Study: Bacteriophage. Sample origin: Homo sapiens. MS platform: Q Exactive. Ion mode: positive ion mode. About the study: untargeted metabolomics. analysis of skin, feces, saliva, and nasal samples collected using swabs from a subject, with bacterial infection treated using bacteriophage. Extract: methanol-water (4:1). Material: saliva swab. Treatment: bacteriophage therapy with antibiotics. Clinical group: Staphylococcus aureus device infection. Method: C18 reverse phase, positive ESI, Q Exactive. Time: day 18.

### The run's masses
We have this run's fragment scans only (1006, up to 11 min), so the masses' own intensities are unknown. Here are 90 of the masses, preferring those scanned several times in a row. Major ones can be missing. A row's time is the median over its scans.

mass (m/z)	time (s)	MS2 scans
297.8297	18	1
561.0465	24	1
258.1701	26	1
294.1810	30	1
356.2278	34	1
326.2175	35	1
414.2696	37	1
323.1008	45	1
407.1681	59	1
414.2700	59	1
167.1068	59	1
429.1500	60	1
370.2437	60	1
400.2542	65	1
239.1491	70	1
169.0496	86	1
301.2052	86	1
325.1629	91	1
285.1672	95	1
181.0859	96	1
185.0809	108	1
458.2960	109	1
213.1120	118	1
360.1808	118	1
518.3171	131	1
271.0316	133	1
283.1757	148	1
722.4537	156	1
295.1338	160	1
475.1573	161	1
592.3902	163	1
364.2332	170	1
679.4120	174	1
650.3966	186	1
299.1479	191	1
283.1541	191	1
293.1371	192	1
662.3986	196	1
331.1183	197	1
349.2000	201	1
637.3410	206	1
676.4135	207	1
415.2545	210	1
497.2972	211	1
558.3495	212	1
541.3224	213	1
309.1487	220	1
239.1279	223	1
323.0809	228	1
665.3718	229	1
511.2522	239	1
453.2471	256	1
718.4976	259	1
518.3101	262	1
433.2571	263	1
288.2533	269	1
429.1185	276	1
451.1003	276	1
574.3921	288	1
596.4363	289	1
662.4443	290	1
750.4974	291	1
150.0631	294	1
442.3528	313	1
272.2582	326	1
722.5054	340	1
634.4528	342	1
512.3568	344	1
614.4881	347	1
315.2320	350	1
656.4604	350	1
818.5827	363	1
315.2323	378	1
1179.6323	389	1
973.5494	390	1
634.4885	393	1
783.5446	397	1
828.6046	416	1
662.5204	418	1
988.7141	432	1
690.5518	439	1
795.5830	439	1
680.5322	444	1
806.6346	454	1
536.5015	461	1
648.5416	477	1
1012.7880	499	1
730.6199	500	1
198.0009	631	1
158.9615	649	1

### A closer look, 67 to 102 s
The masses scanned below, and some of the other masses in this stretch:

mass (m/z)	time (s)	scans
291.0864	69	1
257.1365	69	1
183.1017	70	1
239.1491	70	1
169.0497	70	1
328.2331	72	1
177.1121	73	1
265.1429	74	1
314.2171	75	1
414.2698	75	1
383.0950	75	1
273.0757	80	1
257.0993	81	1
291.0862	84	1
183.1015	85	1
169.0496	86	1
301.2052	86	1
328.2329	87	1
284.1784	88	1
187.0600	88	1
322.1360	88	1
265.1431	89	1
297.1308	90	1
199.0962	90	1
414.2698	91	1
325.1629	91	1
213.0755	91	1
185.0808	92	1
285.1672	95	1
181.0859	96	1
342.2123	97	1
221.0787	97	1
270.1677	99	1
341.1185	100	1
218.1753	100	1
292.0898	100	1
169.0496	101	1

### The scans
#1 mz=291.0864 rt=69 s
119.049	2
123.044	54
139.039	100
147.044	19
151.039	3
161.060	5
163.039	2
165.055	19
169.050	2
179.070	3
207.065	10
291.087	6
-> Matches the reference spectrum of epicatechin. Formula C15H14O6, ion [M+H]+, structure Oc1cc(C2Oc3cc(O)cc(O)c3CC2O)ccc1O. The spectrum does not separate it from 3`,4,4`,5,7-Pentahydroxyflavan (Oc1cc(O)c2c(c1)OC(c1ccc(O)c(O)c1)CC2O).
Fragment ions: 291.087 = C15H15O6+ precursor | 207.065 = C11H11O4+ | 179.070 = C10H11O3+ | 169.050 = C8H9O4+ | 165.055 = C9H9O3+ | 163.039 = C9H7O3+ | 161.060 = C10H9O2+ | 151.039 = C8H7O3+ | 147.044 = C9H7O2+ | 139.039 = C7H7O3+ | 123.044 = C7H7O2+ | 119.049 = C8H7O+

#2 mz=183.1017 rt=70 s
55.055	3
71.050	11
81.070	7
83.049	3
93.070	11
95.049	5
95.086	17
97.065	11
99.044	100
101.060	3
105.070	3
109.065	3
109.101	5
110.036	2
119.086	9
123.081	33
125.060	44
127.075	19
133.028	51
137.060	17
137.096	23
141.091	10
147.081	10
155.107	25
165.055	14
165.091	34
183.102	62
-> Ion C10H15O3+, likely [M+H]+ of C10H14O3; structure open.
Fragment ions: 183.102 = C10H15O3+ precursor | 165.091 = C10H13O2+ | 155.107 = C9H15O2+ | 147.081 = C10H11O+ | 141.091 = C8H13O2+ | 137.096 = C9H13O+ | 137.060 = C8H9O2+ | 127.075 = C7H11O2+ | 125.060 = C7H9O2+ | 123.081 = C8H11O+ | 119.086 = C9H11+ | 109.101 = C8H13+ | 99.044 = C5H7O2+ | 97.065 = C6H9O+ | 95.086 = C7H11+ | 95.049 = C6H7O+ | 93.070 = C7H9+ | 81.070 = C6H9+ | 71.050 = C4H7O+

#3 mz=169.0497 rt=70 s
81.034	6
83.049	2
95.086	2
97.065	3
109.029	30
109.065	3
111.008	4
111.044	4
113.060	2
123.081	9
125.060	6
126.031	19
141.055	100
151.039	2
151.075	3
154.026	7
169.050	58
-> Ion C8H9O4+, likely [M+H]+ of C8H8O4; structure open.
Fragment ions: 169.050 = C8H9O4+ precursor | 141.055 = C7H9O3+ | 126.031 = C6H6O3+• | 125.060 = C7H9O2+ | 111.044 = C6H7O2+ | 111.008 = C5H3O3+ | 109.029 = C6H5O2+ | 81.034 = C5H5O+

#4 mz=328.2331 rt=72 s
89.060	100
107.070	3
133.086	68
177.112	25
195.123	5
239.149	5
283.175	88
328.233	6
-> [M+NH4]+ of C14H30O7; best candidate, uncertain: CCOCCOCCOCCOCCOCCOCCO.
Candidates for C14H30O7 [M+NH4]+, with the chance of each: 0.63 CCOCCOCCOCCOCCOCCOCCO | 0.37 not listed
Fragment ions: 328.233 = C14H34NO7+ precursor | 283.175 = C12H27O7+ | 239.149 = C10H23O6+ | 195.123 = C8H19O5+ | 177.112 = C8H17O4+ | 133.086 = C6H13O3+ | 89.060 = C4H9O2+

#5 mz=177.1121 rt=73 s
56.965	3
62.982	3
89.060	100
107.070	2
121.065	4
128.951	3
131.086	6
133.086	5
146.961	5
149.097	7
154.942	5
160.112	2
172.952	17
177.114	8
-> Composition C8H17O4+; not identified further.
Fragment ions: 177.114 = C8H17O4+ precursor | 133.086 = C6H13O3+ | 89.060 = C4H9O2+

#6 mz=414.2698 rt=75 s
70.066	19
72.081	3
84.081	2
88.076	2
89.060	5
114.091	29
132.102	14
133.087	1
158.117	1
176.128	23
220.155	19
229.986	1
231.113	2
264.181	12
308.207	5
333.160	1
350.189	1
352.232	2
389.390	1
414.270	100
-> Ion C18H40NO9+, likely [M+H]+ of C18H39NO9; structure open.
Candidates for C18H39NO9 [M+H]+, with the chance of each: 0.34 OCCOCCOCCNCCOCCOCCOCCOCCOCCO | 0.21 OCCOCCOCCOCCNCCOCCOCCOCCOCCO | 0.05 OCCOCCNCCOCCOCCOCCOCCOCCOCCO | 0.40 not listed
Fragment ions: 414.270 = C18H40NO9+ precursor | 352.232 = C16H34NO7+ | 308.207 = C14H30NO6+ | 264.181 = C12H26NO5+ | 220.155 = C10H22NO4+ | 176.128 = C8H18NO3+ | 158.117 = C8H16NO2+ | 133.087 = C6H13O3+ | 132.102 = C6H14NO2+ | 114.091 = C6H12NO+ | 89.060 = C4H9O2+ | 88.076 = C4H10NO+ | 84.081 = C5H10N+ | 72.081 = C4H10N+ | 70.066 = C4H8N+

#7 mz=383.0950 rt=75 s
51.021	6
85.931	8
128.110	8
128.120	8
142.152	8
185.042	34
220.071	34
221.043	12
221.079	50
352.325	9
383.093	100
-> Ion C15H20NaO10+, likely [M+Na]+ of C15H20O10; structure open.
Candidates for C15H20O10 [M+Na]+, with the chance of each: 0.11 Benzoic acid + 1O, 2MeO, O-Hex, COc1cc(C(=O)OC2OC(CO)C(O)C(O)C2O)cc(OC)c1O | 0.09 Glucosyringic acid, COc1cc(C(=O)O)cc(OC)c1OC1OC(CO)C(O)C(O)C1O | 0.03 COc1cc(C(=O)OC2OC(CO)C(O)C(O)C2O)cc(O)c1OC | 0.77 not listed
Fragment ions: 383.093 = C15H20NaO10+ precursor | 221.079 = C10H14NaO4+ | 221.043 = C9H10NaO5+ | 220.071 = C10H13NaO4+• | 185.042 = C6H10NaO5+

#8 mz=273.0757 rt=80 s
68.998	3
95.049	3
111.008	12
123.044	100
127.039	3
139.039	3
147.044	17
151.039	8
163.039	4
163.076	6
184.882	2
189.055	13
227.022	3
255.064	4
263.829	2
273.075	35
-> Composition C15H13O5+; not identified further.
Fragment ions: 273.075 = C15H13O5+ precursor | 189.055 = C11H9O3+ | 163.039 = C9H7O3+ | 151.039 = C8H7O3+ | 147.044 = C9H7O2+ | 123.044 = C7H7O2+ | 111.008 = C5H3O3+

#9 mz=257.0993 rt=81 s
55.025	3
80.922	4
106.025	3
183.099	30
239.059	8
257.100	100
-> Ion formula probably C10H18NaO6+. Another ion of the same compound would help confirm this.
Fragment ions: 257.100 = C10H18NaO6+ precursor | 183.099 = C8H16NaO3+

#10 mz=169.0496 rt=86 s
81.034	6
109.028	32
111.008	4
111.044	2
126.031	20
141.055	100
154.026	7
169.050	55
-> Ion C8H9O4+, likely [M+H]+ of C8H8O4; structure open.
Fragment ions: 169.050 = C8H9O4+ precursor | 141.055 = C7H9O3+ | 126.031 = C6H6O3+• | 109.028 = C6H5O2+ | 81.034 = C5H5O+

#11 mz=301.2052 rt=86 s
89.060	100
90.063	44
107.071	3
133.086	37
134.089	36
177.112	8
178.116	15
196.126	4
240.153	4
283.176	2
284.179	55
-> Composition C12H30NO7+; not identified further. The selected precursor is its M+1 isotope peak.

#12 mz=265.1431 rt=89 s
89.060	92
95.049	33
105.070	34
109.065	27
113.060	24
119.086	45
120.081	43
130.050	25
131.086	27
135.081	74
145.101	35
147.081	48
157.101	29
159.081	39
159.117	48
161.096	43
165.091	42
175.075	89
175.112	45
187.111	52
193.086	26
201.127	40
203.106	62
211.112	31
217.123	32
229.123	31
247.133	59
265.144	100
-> The ion is best explained as C15H21O4+.
Fragment ions: 265.144 = C15H21O4+ precursor | 247.133 = C15H19O3+ | 229.123 = C15H17O2+ | 217.123 = C14H17O2+ | 211.112 = C15H15O+ | 203.106 = C13H15O2+ | 201.127 = C14H17O+ | 193.086 = C11H13O3+ | 187.111 = C13H15O+ | 175.112 = C12H15O+ | 175.075 = C11H11O2+ | 165.091 = C10H13O2+ | 161.096 = C11H13O+ | 159.117 = C12H15+ | 159.081 = C11H11O+ | 157.101 = C12H13+ | 147.081 = C10H11O+ | 145.101 = C11H13+ | 135.081 = C9H11O+ | 131.086 = C10H11+ | 119.086 = C9H11+ | 113.060 = C6H9O2+ | 109.065 = C7H9O+ | 105.070 = C8H9+ | 95.049 = C6H7O+

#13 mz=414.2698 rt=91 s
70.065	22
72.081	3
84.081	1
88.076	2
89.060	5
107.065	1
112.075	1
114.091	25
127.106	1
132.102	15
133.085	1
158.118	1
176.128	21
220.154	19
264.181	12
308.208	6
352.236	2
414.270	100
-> Ion C18H40NO9+, likely [M+H]+ of C18H39NO9; structure open.
Candidates for C18H39NO9 [M+H]+, with the chance of each: 0.19 OCCOCCOCCNCCOCCOCCOCCOCCOCCO | 0.11 OCCOCCOCCN(CCOCCOCCO)CCOCCOCCO | 0.03 OCCOCCOCCOCCOCCN(CCOCCO)CCOCCO (in silico) | 0.67 not listed
Fragment ions: 414.270 = C18H40NO9+ precursor | 308.208 = C14H30NO6+ | 264.181 = C12H26NO5+ | 220.154 = C10H22NO4+ | 176.128 = C8H18NO3+ | 132.102 = C6H14NO2+ | 114.091 = C6H12NO+ | 89.060 = C4H9O2+ | 88.076 = C4H10NO+ | 72.081 = C4H10N+ | 70.065 = C4H8N+

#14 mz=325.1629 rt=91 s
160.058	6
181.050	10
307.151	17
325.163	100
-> Ion C15H26NaO6+, likely [M+Na]+ of C15H26O6; structure open. A better scan would help confirm this.
Fragment ions: 325.163 = C15H26NaO6+ precursor | 307.151 = C15H24NaO5+

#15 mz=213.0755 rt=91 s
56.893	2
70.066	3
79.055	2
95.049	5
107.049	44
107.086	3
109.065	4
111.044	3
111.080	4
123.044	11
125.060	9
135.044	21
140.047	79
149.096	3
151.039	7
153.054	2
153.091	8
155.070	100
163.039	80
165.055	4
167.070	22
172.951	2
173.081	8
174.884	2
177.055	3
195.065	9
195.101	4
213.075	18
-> Likely Danielone, COc1cc(C(=O)CO)cc(OC)c1O (C10H12O5, [M+H]+).
Candidates for C10H12O5 [M+H]+, with the chance of each: 0.74 Danielone, COc1cc(C(=O)CO)cc(OC)c1O | 0.26 not listed
Fragment ions: 213.075 = C10H13O5+ precursor | 195.065 = C10H11O4+ | 167.070 = C9H11O3+ | 163.039 = C9H7O3+ | 155.070 = C8H11O3+ from *c1cc(OC)c(O)c(OC)c1 | 151.039 = C8H7O3+ | 140.047 = C7H8O3+• | 135.044 = C8H7O2+ methylenedioxybenzyl or methoxybenzoyl | 125.060 = C7H9O2+ | 123.044 = C7H7O2+ | 109.065 = C7H9O+ | 107.049 = C7H7O+ | 95.049 = C6H7O+

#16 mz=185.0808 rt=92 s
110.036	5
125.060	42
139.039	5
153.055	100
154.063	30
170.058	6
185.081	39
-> 3,4,5-Trimethoxyphenol, C9H12O4, [M+H]+, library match (level 2). SMILES COc1cc(O)cc(OC)c1OC.
Fragment ions: 185.081 = C9H13O4+ precursor | 154.063 = C8H10O3+• | 153.055 = C8H9O3+ | 139.039 = C7H7O3+ | 125.060 = C7H9O2+

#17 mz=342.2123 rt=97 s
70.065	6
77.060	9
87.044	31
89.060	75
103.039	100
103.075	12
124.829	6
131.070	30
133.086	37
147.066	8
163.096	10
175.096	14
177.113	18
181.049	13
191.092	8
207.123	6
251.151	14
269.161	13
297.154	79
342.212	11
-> Composition C14H32NO8+; not identified further.
Fragment ions: 342.212 = C14H32NO8+ precursor | 297.154 = C12H25O8+ | 269.161 = C11H25O7+ | 207.123 = C9H19O5+ | 181.049 = C9H9O4+ | 177.113 = C8H17O4+ | 175.096 = C8H15O4+ | 163.096 = C7H15O4+ | 147.066 = C6H11O4+ | 133.086 = C6H13O3+ | 131.070 = C6H11O3+ | 103.075 = C5H11O2+ | 103.039 = C4H7O3+ | 89.060 = C4H9O2+ | 87.044 = C4H7O2+ | 77.060 = C3H9O2+

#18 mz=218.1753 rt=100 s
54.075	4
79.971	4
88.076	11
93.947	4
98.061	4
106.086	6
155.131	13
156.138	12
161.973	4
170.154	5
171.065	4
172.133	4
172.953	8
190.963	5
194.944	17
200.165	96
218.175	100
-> Ion C11H24NO3+, likely [M+H]+ of C11H23NO3; structure open.
Candidates for C11H23NO3 [M+H]+, with the chance of each: 0.13 2-hexyl-5-(hydroxymethyl)pyrrolidine-3,4-diol, CCCCCCC1NC(CO)C(O)C1O | 0.06 2-(hydroxymethyl)-5-(4-methylpentyl)pyrrolidine-3,4-diol, CC(C)CCCC1NC(CO)C(O)C1O | 0.04 2-hexylpiperidine-3,4,5-triol, CCCCCCC1NCC(O)C(O)C1O | 0.77 not listed
Fragment ions: 218.175 = C11H24NO3+ precursor | 200.165 = C11H22NO2+ | 172.133 = C9H18NO2+ | 170.154 = C10H20NO+ | 156.138 = C9H18NO+ | 106.086 = C4H12NO2+ | 98.061 = C5H8NO+ | 88.076 = C4H10NO+

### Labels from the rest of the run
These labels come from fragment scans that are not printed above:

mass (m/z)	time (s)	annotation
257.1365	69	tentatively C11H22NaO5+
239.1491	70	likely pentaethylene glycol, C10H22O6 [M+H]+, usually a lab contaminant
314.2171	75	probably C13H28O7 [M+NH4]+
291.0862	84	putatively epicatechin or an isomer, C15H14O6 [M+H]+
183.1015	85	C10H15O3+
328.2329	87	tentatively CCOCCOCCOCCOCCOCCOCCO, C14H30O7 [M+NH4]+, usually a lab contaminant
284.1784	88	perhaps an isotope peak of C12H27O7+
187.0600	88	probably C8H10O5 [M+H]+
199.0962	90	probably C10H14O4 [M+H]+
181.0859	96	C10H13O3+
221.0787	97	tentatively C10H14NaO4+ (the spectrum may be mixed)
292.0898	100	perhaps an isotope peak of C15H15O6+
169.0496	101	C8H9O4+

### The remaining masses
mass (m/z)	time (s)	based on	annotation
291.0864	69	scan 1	putatively epicatechin or an isomer, C15H14O6 [M+H]+
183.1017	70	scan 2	probably C10H14O3 [M+H]+
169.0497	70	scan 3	probably C8H8O4 [M+H]+
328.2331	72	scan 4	tentatively CCOCCOCCOCCOCCOCCOCCO, C14H30O7 [M+NH4]+, usually a lab contaminant
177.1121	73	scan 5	C8H17O4+
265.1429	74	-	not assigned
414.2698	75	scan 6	probably C18H39NO9 [M+H]+, in a PEG-type series, so probably a contaminant
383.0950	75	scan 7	probably C15H20O10 [M+Na]+
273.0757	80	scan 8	C15H13O5+
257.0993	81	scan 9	tentatively C10H18NaO6+
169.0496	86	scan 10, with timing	probably [M+H-H2O]+ of the molecule that gives 187.0600 (C8H10O5)
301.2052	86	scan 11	perhaps an isotope peak of C12H30NO7+
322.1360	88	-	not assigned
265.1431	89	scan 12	C15H21O4+
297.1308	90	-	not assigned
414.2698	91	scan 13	probably C18H39NO9 [M+H]+, in a PEG-type series, so probably a contaminant
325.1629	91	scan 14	probably C15H26O6 [M+Na]+
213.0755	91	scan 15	likely Danielone, C10H12O5 [M+H]+
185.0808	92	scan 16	putatively 3,4,5-Trimethoxyphenol, C9H12O4 [M+H]+
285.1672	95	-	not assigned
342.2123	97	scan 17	C14H32NO8+
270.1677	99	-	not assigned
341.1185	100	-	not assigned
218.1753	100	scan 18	probably C11H23NO3 [M+H]+

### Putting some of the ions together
- At 88 s, 2 masses probably come from one molecule, C8H10O5: 187.0600 [M+H]+ and 169.0496 [M+H-H2O]+.